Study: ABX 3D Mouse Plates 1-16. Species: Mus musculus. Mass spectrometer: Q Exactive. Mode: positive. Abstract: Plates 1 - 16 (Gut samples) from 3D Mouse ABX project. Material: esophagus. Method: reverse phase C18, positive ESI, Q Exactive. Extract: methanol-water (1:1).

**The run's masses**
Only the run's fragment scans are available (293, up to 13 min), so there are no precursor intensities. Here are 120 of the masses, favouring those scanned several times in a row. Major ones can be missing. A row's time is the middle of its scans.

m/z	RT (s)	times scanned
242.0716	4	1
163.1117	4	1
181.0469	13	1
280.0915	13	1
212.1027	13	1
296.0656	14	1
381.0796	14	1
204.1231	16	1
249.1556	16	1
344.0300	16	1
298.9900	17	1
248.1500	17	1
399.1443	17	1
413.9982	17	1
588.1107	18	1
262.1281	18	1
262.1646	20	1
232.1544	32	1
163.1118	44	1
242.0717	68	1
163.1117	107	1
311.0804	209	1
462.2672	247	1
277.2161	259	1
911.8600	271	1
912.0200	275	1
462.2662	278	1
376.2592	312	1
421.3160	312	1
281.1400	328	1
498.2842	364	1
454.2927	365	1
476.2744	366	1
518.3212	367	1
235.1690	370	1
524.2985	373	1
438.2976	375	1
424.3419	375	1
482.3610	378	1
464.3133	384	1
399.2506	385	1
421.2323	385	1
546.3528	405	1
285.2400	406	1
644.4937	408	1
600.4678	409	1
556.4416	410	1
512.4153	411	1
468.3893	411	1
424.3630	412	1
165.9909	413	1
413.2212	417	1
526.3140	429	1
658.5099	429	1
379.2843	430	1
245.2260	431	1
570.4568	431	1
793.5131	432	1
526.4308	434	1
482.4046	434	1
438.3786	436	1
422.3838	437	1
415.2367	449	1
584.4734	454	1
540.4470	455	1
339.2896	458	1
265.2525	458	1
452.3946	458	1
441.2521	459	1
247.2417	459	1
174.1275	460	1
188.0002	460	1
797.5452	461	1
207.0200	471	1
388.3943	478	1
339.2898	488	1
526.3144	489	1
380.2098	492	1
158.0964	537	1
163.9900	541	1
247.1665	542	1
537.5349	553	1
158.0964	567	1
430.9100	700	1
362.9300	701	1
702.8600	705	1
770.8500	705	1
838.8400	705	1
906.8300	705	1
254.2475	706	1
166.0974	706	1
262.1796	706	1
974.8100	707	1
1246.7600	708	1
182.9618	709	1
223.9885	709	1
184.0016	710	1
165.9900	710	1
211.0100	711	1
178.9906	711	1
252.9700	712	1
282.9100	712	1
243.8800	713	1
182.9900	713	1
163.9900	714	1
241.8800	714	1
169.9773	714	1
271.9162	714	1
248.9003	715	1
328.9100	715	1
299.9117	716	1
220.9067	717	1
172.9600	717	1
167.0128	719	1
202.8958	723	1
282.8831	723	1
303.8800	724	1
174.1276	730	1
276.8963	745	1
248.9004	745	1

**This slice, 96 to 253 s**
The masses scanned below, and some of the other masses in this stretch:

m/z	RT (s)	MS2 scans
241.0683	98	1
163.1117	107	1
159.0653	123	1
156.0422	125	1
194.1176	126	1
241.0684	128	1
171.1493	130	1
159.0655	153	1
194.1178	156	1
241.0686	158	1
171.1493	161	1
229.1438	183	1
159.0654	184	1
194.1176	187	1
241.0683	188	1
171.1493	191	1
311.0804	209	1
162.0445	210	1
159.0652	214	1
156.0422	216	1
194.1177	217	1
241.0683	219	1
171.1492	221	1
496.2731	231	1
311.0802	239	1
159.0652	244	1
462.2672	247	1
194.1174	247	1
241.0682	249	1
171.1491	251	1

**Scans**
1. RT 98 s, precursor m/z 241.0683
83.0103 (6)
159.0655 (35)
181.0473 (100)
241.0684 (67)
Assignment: [M+Na]+ of C9H14O6; best candidate, uncertain: triacetin, CC(=O)OCC(COC(C)=O)OC(C)=O. Estimated probability 0.69.
Peaks: 241.0684: C9H14NaO6+ (precursor) | 181.0473: C7H10NaO4+ (loss of C2H4O2) | 159.0655: C7H11O4+ (loss of C2H3NaO2) | 83.0103: C2H4NaO2+
Chance of each structure for C9H14O6 [M+Na]+: 69% triacetin, CC(=O)OCC(COC(C)=O)OC(C)=O | 31% not listed

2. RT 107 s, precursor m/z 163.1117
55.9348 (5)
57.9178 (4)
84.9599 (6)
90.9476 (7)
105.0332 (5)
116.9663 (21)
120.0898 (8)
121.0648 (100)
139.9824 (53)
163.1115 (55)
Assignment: Likely formula C11H14O ([M+H]+, ion C11H15O+). Estimated probability 0.90.
Peaks: 163.1115: C11H15O+ (precursor) | 121.0648: C8H9O+ (loss of C3H6) | 105.0332: C7H5O+ (loss of C4H10)
Chance of each structure for C11H14O [M+H]+: 44% 4'-Isopropylacetophenone, CC(=O)c1ccc(C(C)C)cc1 | 56% not listed

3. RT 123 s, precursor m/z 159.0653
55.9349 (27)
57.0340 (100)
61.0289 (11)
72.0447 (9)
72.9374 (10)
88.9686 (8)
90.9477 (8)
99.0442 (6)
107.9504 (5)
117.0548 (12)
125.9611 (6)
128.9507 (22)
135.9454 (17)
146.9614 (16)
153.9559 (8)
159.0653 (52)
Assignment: Tentative composition C7H11O4+. Estimated probability 0.74.
Peaks: 159.0653: C7H11O4+ (precursor) | 117.0548: C5H9O3+ (loss of C2H2O) | 99.0442: C5H7O2+ (loss of C2H4O2) | 61.0289: C2H5O2+ (loss of C5H6O2) | 57.0340: C3H5O+
Chance of each structure: 28% Glyceryl diacetate, CC(=O)OCC(CO)OC(C)=O as [M+H-H2O]+ | 6% (3-acetyloxy-2-hydroxypropyl) acetate, CC(=O)OCC(O)COC(C)=O as [M+H-H2O]+ | 3% 2-acetyloxyprop-1-enyl acetate, CC(=O)OC=C(C)OC(C)=O as [M+H]+ | 63% not listed

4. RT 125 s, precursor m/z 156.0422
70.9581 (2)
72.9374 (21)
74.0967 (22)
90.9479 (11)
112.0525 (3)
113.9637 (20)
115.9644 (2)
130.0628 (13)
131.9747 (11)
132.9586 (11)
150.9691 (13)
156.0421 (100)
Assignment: Mass differences fit CO2 to 112.0525. Formula: undetermined. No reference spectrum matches.

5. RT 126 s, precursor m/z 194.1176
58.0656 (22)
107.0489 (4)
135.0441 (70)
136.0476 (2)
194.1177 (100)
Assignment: [M]+ of C11H16NO2; best candidate, uncertain: (4-carboxyphenyl)methyl-trimethylazanium, C[N+](C)(C)Cc1ccc(C(=O)O)cc1. Estimated probability 0.58.
Peaks: 194.1177: C11H16NO2+ (precursor) | 135.0441: C8H7O2+ (loss of C3H9N) | 107.0489: C7H7O+ (loss of C4H9NO) | 58.0656: C3H8N+
Chance of each structure for C11H16NO2 [M]+: 58% (4-carboxyphenyl)methyl-trimethylazanium, C[N+](C)(C)Cc1ccc(C(=O)O)cc1 | 6% (3-carboxyphenyl)methyl-trimethylazanium, C[N+](C)(C)Cc1cccc(C(=O)O)c1 | 36% not listed

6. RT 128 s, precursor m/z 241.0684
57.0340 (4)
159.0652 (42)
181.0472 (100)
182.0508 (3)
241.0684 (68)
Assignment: [M+Na]+ of C9H14O6; best candidate, uncertain: triacetin, CC(=O)OCC(COC(C)=O)OC(C)=O. Estimated probability 0.69.
Peaks: 241.0684: C9H14NaO6+ (precursor) | 181.0472: C7H10NaO4+ (loss of C2H4O2) | 159.0652: C7H11O4+ (loss of C2H3NaO2)
Chance of each structure for C9H14O6 [M+Na]+: 69% triacetin, CC(=O)OCC(COC(C)=O)OC(C)=O | 31% not listed

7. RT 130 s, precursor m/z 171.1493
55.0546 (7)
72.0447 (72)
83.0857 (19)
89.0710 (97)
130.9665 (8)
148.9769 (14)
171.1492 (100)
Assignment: Likely formula C9H18N2O ([M+H]+, ion C9H19N2O+). Estimated probability 0.90.
Peaks: 171.1492: C9H19N2O+ (precursor) | 89.0710: C3H9N2O+ (loss of C6H10) | 83.0857: C6H11+ (loss of C3H8N2O) | 72.0447: C3H6NO+ (loss of C6H13N) | 55.0546: C4H7+
Chance of each structure for C9H18N2O [M+H]+: 28% 3-Cyclohexyl-1,1-dimethylurea, CN(C)C(=O)NC1CCCCC1 | 72% not listed

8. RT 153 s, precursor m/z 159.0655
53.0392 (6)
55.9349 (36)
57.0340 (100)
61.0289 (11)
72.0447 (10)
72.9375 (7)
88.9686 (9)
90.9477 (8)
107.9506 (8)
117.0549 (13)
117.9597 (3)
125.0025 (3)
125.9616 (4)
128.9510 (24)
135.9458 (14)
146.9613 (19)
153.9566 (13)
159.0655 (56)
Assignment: Tentative composition C7H11O4+. Estimated probability 0.74.
Peaks: 159.0655: C7H11O4+ (precursor) | 117.0549: C5H9O3+ (loss of C2H2O) | 61.0289: C2H5O2+ (loss of C5H6O2) | 57.0340: C3H5O+ | 53.0392: C4H5+
Chance of each structure: 28% Glyceryl diacetate, CC(=O)OCC(CO)OC(C)=O as [M+H-H2O]+ | 6% (3-acetyloxy-2-hydroxypropyl) acetate, CC(=O)OCC(O)COC(C)=O as [M+H-H2O]+ | 3% 2-acetyloxyprop-1-enyl acetate, CC(=O)OC=C(C)OC(C)=O as [M+H]+ | 63% not listed

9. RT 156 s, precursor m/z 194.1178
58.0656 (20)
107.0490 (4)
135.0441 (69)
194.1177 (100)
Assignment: [M]+ of C11H16NO2; best candidate, uncertain: (4-carboxyphenyl)methyl-trimethylazanium, C[N+](C)(C)Cc1ccc(C(=O)O)cc1. Estimated probability 0.58.
Peaks: 194.1177: C11H16NO2+ (precursor) | 135.0441: C8H7O2+ (loss of C3H9N) | 107.0490: C7H7O+ (loss of C4H9NO) | 58.0656: C3H8N+
Chance of each structure for C11H16NO2 [M]+: 58% (4-carboxyphenyl)methyl-trimethylazanium, C[N+](C)(C)Cc1ccc(C(=O)O)cc1 | 6% (3-carboxyphenyl)methyl-trimethylazanium, C[N+](C)(C)Cc1cccc(C(=O)O)c1 | 36% not listed

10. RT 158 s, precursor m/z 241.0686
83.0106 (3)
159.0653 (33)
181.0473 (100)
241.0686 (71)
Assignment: [M+Na]+ of C9H14O6; best candidate, uncertain: triacetin, CC(=O)OCC(COC(C)=O)OC(C)=O. Estimated probability 0.69.
Peaks: 241.0686: C9H14NaO6+ (precursor) | 181.0473: C7H10NaO4+ (loss of C2H4O2) | 159.0653: C7H11O4+ (loss of C2H3NaO2)
Chance of each structure for C9H14O6 [M+Na]+: 69% triacetin, CC(=O)OCC(COC(C)=O)OC(C)=O | 31% not listed

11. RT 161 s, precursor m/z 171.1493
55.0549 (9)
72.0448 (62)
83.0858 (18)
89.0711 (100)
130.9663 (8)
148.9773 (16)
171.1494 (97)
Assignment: Likely formula C9H18N2O ([M+H]+, ion C9H19N2O+). Estimated probability 0.90.
Peaks: 171.1494: C9H19N2O+ (precursor) | 89.0711: C3H9N2O+ (loss of C6H10) | 83.0858: C6H11+ (loss of C3H8N2O) | 72.0448: C3H6NO+ (loss of C6H13N) | 55.0549: C4H7+
Chance of each structure for C9H18N2O [M+H]+: 28% 3-Cyclohexyl-1,1-dimethylurea, CN(C)C(=O)NC1CCCCC1 | 72% not listed

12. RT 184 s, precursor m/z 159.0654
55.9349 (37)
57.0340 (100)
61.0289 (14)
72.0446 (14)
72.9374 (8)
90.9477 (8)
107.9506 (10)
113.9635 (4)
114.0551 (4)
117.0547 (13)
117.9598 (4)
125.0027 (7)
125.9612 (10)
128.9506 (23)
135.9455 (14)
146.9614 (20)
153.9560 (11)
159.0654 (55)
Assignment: Tentative composition C7H11O4+.

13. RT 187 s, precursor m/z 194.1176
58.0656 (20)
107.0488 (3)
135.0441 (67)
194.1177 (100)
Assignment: [M]+ of C11H16NO2; best candidate, uncertain: (4-carboxyphenyl)methyl-trimethylazanium, C[N+](C)(C)Cc1ccc(C(=O)O)cc1. Estimated probability 0.58.
Peaks: 194.1177: C11H16NO2+ (precursor) | 135.0441: C8H7O2+ (loss of C3H9N) | 107.0488: C7H7O+ (loss of C4H9NO) | 58.0656: C3H8N+
Chance of each structure for C11H16NO2 [M]+: 58% (4-carboxyphenyl)methyl-trimethylazanium, C[N+](C)(C)Cc1ccc(C(=O)O)cc1 | 6% (3-carboxyphenyl)methyl-trimethylazanium, C[N+](C)(C)Cc1cccc(C(=O)O)c1 | 36% not listed

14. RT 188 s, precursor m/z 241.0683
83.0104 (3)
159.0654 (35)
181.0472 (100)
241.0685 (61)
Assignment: [M+Na]+ of C9H14O6; best candidate, uncertain: triacetin, CC(=O)OCC(COC(C)=O)OC(C)=O. Estimated probability 0.69.
Peaks: 241.0685: C9H14NaO6+ (precursor) | 181.0472: C7H10NaO4+ (loss of C2H4O2) | 159.0654: C7H11O4+ (loss of C2H3NaO2)
Chance of each structure for C9H14O6 [M+Na]+: 69% triacetin, CC(=O)OCC(COC(C)=O)OC(C)=O | 31% not listed

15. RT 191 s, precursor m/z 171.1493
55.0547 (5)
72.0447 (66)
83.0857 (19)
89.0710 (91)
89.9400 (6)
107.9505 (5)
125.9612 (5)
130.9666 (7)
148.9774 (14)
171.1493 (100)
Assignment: Likely formula C9H18N2O ([M+H]+, ion C9H19N2O+). Estimated probability 0.89.
Peaks: 171.1493: C9H19N2O+ (precursor) | 89.0710: C3H9N2O+ (loss of C6H10) | 83.0857: C6H11+ (loss of C3H8N2O) | 72.0447: C3H6NO+ (loss of C6H13N) | 55.0547: C4H7+
Chance of each structure for C9H18N2O [M+H]+: 28% 3-Cyclohexyl-1,1-dimethylurea, CN(C)C(=O)NC1CCCCC1 | 72% not listed

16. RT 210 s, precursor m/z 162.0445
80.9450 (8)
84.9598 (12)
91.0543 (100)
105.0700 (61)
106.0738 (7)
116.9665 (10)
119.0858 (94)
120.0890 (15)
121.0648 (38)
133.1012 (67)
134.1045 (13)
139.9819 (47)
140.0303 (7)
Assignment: Formula: undetermined. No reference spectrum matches.

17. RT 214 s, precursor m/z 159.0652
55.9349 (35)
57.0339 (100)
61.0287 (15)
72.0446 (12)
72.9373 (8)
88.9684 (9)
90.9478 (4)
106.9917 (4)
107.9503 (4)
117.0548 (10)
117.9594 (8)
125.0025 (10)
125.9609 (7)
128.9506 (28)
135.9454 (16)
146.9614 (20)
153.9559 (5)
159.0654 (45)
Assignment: Tentative composition C7H11O4+. Estimated probability 0.74.
Peaks: 159.0654: C7H11O4+ (precursor) | 117.0548: C5H9O3+ (loss of C2H2O) | 61.0287: C2H5O2+ (loss of C5H6O2) | 57.0339: C3H5O+
Chance of each structure: 28% Glyceryl diacetate, CC(=O)OCC(CO)OC(C)=O as [M+H-H2O]+ | 6% (3-acetyloxy-2-hydroxypropyl) acetate, CC(=O)OCC(O)COC(C)=O as [M+H-H2O]+ | 3% 2-acetyloxyprop-1-enyl acetate, CC(=O)OC=C(C)OC(C)=O as [M+H]+ | 63% not listed

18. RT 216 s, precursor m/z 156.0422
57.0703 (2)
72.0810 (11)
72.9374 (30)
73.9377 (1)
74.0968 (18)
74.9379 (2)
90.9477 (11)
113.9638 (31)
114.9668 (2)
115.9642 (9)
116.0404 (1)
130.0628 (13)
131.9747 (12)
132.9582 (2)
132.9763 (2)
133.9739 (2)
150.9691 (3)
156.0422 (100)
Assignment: By mass alone: 72.0810 C4H10N+. Formula: undetermined. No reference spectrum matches.

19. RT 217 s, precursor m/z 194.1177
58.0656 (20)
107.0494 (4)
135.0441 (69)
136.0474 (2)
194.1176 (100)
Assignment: [M]+ of C11H16NO2; best candidate, uncertain: (4-carboxyphenyl)methyl-trimethylazanium, C[N+](C)(C)Cc1ccc(C(=O)O)cc1. Estimated probability 0.58.
Peaks: 194.1176: C11H16NO2+ (precursor) | 135.0441: C8H7O2+ (loss of C3H9N) | 107.0494: C7H7O+ (loss of C4H9NO) | 58.0656: C3H8N+
Chance of each structure for C11H16NO2 [M]+: 58% (4-carboxyphenyl)methyl-trimethylazanium, C[N+](C)(C)Cc1ccc(C(=O)O)cc1 | 6% (3-carboxyphenyl)methyl-trimethylazanium, C[N+](C)(C)Cc1cccc(C(=O)O)c1 | 36% not listed

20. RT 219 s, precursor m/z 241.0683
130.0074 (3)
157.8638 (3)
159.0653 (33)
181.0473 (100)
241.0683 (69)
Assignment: [M+Na]+ of C9H14O6; best candidate, uncertain: triacetin, CC(=O)OCC(COC(C)=O)OC(C)=O. Estimated probability 0.55.
Peaks: 241.0683: C9H14NaO6+ (precursor) | 181.0473: C7H10NaO4+ (loss of C2H4O2) | 159.0653: C7H11O4+ (loss of C2H3NaO2)
Chance of each structure for C9H14O6 [M+Na]+: 55% triacetin, CC(=O)OCC(COC(C)=O)OC(C)=O | 8% dimethyl 3-acetyloxypentanedioate, COC(=O)CC(CC(=O)OC)OC(C)=O | 37% not listed

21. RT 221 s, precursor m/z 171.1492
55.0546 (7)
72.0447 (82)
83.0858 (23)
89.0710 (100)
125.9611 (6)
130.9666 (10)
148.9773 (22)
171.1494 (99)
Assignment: Likely formula C9H18N2O ([M+H]+, ion C9H19N2O+). Estimated probability 0.89.
Peaks: 171.1494: C9H19N2O+ (precursor) | 89.0710: C3H9N2O+ (loss of C6H10) | 83.0858: C6H11+ (loss of C3H8N2O) | 72.0447: C3H6NO+ (loss of C6H13N) | 55.0546: C4H7+
Chance of each structure for C9H18N2O [M+H]+: 28% 3-Cyclohexyl-1,1-dimethylurea, CN(C)C(=O)NC1CCCCC1 | 72% not listed

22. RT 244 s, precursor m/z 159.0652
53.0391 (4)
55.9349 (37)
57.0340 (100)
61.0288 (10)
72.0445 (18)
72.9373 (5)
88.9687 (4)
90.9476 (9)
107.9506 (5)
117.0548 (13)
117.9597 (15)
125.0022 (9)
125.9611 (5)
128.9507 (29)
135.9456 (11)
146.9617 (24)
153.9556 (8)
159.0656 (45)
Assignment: Tentative composition C7H11O4+.

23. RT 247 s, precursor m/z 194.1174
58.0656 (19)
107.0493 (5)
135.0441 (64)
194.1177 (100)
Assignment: [M]+ of C11H16NO2; best candidate, uncertain: (4-carboxyphenyl)methyl-trimethylazanium, C[N+](C)(C)Cc1ccc(C(=O)O)cc1. Estimated probability 0.58.
Peaks: 194.1177: C11H16NO2+ (precursor) | 135.0441: C8H7O2+ (loss of C3H9N) | 107.0493: C7H7O+ (loss of C4H9NO) | 58.0656: C3H8N+
Chance of each structure for C11H16NO2 [M]+: 58% (4-carboxyphenyl)methyl-trimethylazanium, C[N+](C)(C)Cc1ccc(C(=O)O)cc1 | 6% (3-carboxyphenyl)methyl-trimethylazanium, C[N+](C)(C)Cc1cccc(C(=O)O)c1 | 36% not listed

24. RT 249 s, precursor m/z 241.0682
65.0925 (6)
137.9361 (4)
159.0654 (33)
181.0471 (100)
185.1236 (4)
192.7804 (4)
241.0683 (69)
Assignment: [M+Na]+ of C9H14O6; best candidate, uncertain: triacetin, CC(=O)OCC(COC(C)=O)OC(C)=O. Estimated probability 0.61.
Peaks: 241.0683: C9H14NaO6+ (precursor) | 181.0471: C7H10NaO4+ (loss of C2H4O2) | 159.0654: C7H11O4+ (loss of C2H3NaO2)
Chance of each structure for C9H14O6 [M+Na]+: 61% triacetin, CC(=O)OCC(COC(C)=O)OC(C)=O | 5% dimethyl 3-acetyloxypentanedioate, COC(=O)CC(CC(=O)OC)OC(C)=O | 34% not listed

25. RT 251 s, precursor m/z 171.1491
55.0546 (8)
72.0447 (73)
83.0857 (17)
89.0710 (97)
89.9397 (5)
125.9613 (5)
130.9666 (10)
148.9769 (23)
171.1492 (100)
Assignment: [M+H]+ of C9H18N2O; best candidate, uncertain: 3-Cyclohexyl-1,1-dimethylurea, CN(C)C(=O)NC1CCCCC1. Estimated probability 0.58.
Peaks: 171.1492: C9H19N2O+ (precursor) | 89.0710: C3H9N2O+ (loss of C6H10) | 83.0857: C6H11+ (loss of C3H8N2O) | 72.0447: C3H6NO+ (loss of C6H13N) | 55.0546: C4H7+
Chance of each structure for C9H18N2O [M+H]+: 58% 3-Cyclohexyl-1,1-dimethylurea, CN(C)C(=O)NC1CCCCC1 | 42% not listed

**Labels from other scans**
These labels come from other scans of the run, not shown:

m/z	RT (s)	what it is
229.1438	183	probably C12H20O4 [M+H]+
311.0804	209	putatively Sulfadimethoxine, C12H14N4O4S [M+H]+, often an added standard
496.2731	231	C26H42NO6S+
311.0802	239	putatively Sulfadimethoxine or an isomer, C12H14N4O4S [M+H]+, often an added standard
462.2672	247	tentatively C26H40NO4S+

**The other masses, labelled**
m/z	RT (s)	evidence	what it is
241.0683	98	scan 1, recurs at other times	tentatively triacetin, C9H14O6 [M+Na]+ (perhaps background, or a peak's tail)
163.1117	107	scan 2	probably C11H14O [M+H]+
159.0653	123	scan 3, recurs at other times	tentatively C7H11O4+ (perhaps background, or a peak's tail)
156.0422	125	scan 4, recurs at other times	not assigned (perhaps background, or a peak's tail)
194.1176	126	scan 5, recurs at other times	tentatively (4-carboxyphenyl)methyl-trimethylazanium, C11H16NO2 [M]+, usually a lab contaminant (perhaps background, or a peak's tail)
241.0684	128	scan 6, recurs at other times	tentatively triacetin, C9H14O6 [M+Na]+ (perhaps background, or a peak's tail)
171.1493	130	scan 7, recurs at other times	probably C9H18N2O [M+H]+ (perhaps background, or a peak's tail)
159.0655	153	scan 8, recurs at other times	tentatively C7H11O4+ (perhaps background, or a peak's tail)
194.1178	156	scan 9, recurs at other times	tentatively (4-carboxyphenyl)methyl-trimethylazanium, C11H16NO2 [M]+, usually a lab contaminant (perhaps background, or a peak's tail)
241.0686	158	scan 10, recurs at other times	tentatively triacetin, C9H14O6 [M+Na]+ (perhaps background, or a peak's tail)
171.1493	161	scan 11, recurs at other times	probably C9H18N2O [M+H]+ (perhaps background, or a peak's tail)
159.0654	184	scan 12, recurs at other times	tentatively C7H11O4+ (perhaps background, or a peak's tail)
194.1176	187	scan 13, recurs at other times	tentatively (4-carboxyphenyl)methyl-trimethylazanium, C11H16NO2 [M]+, usually a lab contaminant (perhaps background, or a peak's tail)
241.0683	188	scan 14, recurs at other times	tentatively triacetin, C9H14O6 [M+Na]+ (perhaps background, or a peak's tail)
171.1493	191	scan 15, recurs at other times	probably C9H18N2O [M+H]+ (perhaps background, or a peak's tail)
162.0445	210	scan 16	not assigned
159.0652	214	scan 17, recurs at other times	tentatively C7H11O4+ (perhaps background, or a peak's tail)
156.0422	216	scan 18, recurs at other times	not assigned (perhaps background, or a peak's tail)
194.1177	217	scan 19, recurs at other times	tentatively (4-carboxyphenyl)methyl-trimethylazanium, C11H16NO2 [M]+, usually a lab contaminant (perhaps background, or a peak's tail)
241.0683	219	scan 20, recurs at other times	tentatively triacetin, C9H14O6 [M+Na]+ (perhaps background, or a peak's tail)
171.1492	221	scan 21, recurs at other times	probably C9H18N2O [M+H]+ (perhaps background, or a peak's tail)
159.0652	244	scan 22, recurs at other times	tentatively C7H11O4+ (perhaps background, or a peak's tail)
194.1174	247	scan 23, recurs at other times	tentatively (4-carboxyphenyl)methyl-trimethylazanium, C11H16NO2 [M]+, usually a lab contaminant (perhaps background, or a peak's tail)
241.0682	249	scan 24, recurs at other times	tentatively triacetin, C9H14O6 [M+Na]+ (perhaps background, or a peak's tail)
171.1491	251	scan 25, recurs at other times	tentatively 3-Cyclohexyl-1,1-dimethylurea, C9H18N2O [M+H]+ (perhaps background, or a peak's tail)